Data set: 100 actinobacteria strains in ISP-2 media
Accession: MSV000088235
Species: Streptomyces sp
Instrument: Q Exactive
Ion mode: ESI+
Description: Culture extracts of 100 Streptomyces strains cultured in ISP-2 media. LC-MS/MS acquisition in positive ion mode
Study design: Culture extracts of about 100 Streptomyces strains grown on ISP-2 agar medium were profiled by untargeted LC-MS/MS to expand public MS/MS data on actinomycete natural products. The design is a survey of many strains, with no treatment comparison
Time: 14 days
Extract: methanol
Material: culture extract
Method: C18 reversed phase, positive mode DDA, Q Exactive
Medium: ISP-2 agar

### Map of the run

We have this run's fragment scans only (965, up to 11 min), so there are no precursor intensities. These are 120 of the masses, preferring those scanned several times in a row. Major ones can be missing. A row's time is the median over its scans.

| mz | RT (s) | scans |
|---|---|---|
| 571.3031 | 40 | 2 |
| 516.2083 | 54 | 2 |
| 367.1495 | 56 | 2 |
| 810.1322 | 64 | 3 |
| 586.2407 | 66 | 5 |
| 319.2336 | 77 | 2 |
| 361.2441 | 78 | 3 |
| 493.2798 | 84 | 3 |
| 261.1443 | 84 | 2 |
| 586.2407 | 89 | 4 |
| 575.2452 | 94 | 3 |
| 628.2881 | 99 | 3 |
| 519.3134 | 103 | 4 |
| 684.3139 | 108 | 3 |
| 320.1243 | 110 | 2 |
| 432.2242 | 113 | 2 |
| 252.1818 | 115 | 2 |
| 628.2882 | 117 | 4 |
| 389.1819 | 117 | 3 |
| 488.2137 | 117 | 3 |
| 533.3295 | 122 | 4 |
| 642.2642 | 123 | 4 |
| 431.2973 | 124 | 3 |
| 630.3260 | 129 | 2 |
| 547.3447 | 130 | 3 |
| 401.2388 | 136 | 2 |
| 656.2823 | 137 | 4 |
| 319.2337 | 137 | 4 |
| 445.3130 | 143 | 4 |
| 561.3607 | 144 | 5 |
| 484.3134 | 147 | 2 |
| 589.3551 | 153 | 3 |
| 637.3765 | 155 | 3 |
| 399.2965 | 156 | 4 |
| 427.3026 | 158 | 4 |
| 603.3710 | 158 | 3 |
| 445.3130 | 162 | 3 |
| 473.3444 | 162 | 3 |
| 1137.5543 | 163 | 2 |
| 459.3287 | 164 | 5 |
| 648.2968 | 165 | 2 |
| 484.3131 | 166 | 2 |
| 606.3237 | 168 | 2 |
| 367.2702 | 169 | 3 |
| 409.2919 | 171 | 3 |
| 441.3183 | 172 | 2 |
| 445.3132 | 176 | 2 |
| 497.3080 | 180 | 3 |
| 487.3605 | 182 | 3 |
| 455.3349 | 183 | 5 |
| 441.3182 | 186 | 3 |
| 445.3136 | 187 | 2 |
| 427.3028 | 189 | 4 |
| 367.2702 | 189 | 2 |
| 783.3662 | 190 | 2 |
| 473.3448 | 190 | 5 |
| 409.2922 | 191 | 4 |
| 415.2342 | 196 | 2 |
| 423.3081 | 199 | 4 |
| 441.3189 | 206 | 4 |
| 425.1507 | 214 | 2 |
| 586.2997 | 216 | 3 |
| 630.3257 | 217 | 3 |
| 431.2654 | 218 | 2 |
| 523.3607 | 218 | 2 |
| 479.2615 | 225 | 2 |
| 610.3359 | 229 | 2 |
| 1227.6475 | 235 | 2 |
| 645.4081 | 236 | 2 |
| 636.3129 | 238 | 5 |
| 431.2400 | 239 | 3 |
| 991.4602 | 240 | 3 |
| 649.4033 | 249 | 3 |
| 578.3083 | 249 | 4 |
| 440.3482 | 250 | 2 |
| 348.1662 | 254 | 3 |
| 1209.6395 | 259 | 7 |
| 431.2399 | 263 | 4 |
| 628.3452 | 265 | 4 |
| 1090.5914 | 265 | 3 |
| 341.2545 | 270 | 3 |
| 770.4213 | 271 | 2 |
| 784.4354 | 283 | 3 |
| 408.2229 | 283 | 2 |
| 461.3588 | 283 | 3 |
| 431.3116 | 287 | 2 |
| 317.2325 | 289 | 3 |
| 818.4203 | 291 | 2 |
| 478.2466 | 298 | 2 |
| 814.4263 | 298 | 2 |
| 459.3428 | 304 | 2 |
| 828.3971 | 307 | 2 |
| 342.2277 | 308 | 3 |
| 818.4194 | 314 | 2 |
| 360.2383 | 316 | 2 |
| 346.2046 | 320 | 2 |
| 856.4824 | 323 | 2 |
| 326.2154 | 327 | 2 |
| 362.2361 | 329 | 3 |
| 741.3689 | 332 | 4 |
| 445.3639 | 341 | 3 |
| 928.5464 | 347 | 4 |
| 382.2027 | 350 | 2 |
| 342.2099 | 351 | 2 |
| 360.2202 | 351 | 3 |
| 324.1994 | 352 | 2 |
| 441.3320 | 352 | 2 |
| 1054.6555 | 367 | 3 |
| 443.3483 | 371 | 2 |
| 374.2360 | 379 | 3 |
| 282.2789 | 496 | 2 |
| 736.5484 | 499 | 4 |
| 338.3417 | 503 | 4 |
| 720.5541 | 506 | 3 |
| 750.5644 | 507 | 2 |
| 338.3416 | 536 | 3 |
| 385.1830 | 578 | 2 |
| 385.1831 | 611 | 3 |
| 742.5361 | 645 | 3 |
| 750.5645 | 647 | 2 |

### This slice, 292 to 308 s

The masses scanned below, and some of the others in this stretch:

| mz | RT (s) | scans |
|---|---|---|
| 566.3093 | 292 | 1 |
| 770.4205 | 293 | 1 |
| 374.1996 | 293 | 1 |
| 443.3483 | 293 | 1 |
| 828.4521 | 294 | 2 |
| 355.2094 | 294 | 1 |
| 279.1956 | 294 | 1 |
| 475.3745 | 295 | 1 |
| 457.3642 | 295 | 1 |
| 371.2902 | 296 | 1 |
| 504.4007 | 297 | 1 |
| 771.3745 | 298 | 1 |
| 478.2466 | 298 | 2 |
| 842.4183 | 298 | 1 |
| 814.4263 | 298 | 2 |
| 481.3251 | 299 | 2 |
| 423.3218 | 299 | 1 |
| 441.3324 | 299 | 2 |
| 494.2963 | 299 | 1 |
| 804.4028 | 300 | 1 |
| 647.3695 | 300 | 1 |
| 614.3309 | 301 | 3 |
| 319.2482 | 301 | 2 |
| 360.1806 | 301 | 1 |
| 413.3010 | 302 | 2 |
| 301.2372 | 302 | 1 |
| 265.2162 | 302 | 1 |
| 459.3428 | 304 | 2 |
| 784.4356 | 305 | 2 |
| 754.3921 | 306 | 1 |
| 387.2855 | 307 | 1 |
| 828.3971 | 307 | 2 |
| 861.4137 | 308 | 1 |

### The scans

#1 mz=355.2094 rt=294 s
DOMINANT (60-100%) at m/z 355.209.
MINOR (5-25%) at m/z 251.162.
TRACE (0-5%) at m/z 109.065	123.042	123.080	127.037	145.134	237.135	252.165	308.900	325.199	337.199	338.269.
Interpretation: Mass differences fit H2O to 337.199, CH2O to 325.199. Ion formula probably C19H31O6+. This scan alone may not settle the call.

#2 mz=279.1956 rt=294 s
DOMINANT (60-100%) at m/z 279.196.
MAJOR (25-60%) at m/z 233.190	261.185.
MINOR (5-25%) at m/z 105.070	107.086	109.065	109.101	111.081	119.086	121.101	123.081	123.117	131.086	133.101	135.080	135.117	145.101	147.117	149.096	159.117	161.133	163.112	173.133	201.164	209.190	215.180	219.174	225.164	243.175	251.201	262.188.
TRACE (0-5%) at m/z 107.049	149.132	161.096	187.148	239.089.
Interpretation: The ion is C17H27O3+.

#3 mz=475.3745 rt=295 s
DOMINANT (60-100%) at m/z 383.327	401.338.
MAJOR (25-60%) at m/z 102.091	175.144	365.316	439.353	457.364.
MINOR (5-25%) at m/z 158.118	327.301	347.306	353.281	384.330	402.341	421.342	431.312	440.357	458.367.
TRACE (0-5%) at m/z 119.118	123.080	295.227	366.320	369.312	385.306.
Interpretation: Mass differences fit H2O to 457.364, 2 H2O to 439.353, 3 H2O to 421.342. Low-mass fragments fit 158.118 C8H16NO2+, 102.091 C5H12NO+. Formula candidates: C25H51N2O6+ 0.78. Top candidate: [M+H]+ of C25H50N2O6. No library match.

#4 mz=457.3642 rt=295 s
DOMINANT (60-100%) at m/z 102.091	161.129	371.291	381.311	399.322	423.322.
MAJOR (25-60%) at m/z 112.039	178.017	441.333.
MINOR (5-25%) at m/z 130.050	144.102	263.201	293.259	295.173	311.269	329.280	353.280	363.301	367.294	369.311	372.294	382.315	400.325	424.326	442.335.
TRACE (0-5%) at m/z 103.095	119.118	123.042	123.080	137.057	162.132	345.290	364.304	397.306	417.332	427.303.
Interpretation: Low-mass fragments fit 161.129 C7H17N2O2+, 144.102 C7H14NO2+, 130.050 C5H8NO3+, 112.039 C5H6NO2+, 102.091 C5H12NO+. Formula candidates: C25H49N2O5+ 0.48. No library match.

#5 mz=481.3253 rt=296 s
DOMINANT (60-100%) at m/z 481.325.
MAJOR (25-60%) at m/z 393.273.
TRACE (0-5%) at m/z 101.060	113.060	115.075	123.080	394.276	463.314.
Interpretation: Ion formula probably C24H46N2NaO6+. This ion alone may not settle the call.

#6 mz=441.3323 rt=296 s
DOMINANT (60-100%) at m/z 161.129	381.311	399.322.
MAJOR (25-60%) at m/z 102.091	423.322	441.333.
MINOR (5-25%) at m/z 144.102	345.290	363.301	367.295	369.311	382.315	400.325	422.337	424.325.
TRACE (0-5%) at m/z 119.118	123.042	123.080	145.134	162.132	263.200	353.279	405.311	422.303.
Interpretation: Ion formula probably C24H45N2O5+.

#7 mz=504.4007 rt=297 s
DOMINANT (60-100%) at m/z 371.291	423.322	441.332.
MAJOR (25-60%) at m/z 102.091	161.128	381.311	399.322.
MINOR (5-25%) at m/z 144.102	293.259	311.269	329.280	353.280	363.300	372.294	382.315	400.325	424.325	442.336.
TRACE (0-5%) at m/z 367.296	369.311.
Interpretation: Ion formula probably C26H54N3O6+.

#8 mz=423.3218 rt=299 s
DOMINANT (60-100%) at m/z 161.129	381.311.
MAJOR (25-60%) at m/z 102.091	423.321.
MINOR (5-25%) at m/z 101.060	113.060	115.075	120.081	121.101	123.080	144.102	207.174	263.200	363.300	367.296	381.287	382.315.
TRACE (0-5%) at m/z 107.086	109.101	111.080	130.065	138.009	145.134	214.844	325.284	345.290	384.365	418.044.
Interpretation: Mass differences fit C2H2O to 381.311, C2H4O2 to 363.300. Ion formula probably C24H43N2O4+.

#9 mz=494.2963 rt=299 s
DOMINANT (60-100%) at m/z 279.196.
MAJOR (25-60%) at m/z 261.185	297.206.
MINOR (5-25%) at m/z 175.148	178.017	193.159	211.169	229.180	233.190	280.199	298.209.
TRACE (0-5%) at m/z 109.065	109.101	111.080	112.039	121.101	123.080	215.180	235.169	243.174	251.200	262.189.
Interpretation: Likely formula C23H40O10 ([M+NH4]+, ion C23H44NO10+).

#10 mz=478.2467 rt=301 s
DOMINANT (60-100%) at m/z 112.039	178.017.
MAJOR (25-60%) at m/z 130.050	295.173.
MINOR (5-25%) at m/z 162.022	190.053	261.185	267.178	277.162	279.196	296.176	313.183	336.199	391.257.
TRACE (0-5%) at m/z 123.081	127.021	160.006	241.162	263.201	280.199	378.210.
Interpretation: Low-mass fragments fit 130.050 C5H8NO3+, 112.039 C5H6NO2+. Formula candidates: C22H40NO8S+ 0.29. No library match.

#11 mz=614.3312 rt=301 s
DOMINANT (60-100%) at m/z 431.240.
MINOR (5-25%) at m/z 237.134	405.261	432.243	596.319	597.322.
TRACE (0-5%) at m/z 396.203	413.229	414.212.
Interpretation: Mass differences fit H2O to 596.319. Ion formula probably C30H44N7O7+.

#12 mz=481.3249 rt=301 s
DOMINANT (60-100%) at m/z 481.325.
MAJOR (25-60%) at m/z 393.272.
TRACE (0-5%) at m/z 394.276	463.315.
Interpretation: Likely formula C24H46N2O6 ([M+Na]+, ion C24H46N2NaO6+). This ion alone may not settle the call.

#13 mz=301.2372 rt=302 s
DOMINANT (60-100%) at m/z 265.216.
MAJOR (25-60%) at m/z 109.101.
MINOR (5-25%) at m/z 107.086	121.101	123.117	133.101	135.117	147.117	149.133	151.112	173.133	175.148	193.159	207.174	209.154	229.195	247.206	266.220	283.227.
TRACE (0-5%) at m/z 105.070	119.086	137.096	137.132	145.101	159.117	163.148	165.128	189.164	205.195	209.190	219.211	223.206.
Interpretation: Likely formula C17H32O4 ([M+H]+, ion C17H33O4+).

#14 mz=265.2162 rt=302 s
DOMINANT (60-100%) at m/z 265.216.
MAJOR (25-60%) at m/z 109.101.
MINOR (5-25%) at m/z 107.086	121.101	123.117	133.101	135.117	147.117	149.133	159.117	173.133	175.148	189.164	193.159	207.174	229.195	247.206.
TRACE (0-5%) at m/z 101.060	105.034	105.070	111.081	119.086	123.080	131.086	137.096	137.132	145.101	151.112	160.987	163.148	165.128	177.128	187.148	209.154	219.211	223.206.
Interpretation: Elutes with scan 13, and together they fit one molecule, C17H32O4, as [M+H]+ there and [M+H-2H2O]+ here. The ion is then C17H29O2+.

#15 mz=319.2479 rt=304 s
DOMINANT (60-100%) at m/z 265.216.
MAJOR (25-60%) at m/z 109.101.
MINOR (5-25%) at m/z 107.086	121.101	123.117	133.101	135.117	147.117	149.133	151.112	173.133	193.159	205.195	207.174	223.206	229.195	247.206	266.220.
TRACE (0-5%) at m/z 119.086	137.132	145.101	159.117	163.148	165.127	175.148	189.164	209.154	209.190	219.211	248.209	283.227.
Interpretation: Likely formula C17H34O5 ([M+H]+, ion C17H35O5+).

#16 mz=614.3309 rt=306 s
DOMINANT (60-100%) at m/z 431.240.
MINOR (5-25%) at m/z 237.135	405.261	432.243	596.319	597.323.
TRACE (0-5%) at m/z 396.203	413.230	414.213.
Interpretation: Mass differences fit H2O to 596.319. Ion formula probably C30H44N7O7+.

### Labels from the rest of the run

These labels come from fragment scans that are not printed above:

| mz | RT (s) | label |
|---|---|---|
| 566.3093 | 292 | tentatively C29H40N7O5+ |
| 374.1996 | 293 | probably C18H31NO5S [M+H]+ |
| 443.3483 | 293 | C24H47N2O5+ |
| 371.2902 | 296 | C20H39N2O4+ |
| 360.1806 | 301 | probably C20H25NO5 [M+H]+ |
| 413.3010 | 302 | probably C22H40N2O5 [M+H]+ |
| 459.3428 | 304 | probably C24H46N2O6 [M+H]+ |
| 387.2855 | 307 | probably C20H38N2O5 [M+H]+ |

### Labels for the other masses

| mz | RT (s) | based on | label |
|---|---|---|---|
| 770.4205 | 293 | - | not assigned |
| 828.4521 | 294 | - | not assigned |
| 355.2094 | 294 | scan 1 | tentatively C19H31O6+ |
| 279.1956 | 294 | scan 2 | C17H27O3+ |
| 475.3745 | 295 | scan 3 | not assigned |
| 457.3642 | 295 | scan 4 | not assigned |
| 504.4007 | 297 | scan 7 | tentatively C26H54N3O6+ |
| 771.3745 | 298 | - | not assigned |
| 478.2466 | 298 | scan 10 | not assigned |
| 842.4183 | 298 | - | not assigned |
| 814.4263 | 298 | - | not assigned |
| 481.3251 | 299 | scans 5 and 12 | probably C24H46N2O6 [M+Na]+ |
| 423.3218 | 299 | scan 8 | tentatively C24H43N2O4+ |
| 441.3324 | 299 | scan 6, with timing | probably [M+H-H2O]+ of the molecule that gives 459.3428 (C24H46N2O6) |
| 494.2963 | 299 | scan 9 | probably C23H40O10 [M+NH4]+ |
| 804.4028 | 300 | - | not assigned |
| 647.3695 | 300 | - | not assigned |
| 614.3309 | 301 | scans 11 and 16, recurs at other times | tentatively C30H44N7O7+ (perhaps background, or a peak's tail) |
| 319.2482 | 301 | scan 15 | probably C17H34O5 [M+H]+ |
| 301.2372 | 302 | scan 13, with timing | probably [M+H-H2O]+ of the molecule that gives 319.2482 (C17H34O5) |
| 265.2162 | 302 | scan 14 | C17H29O2+ |
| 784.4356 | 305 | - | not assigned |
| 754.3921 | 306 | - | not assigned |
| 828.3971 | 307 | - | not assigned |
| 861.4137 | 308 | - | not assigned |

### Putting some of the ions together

- At 301 s, 2 masses probably come from one molecule, C17H34O5: 319.2482 [M+H]+ and 301.2372 [M+H-H2O]+.
- At 304 s, 2 masses probably come from one molecule, C24H46N2O6: 459.3428 [M+H]+ and 441.3324 [M+H-H2O]+.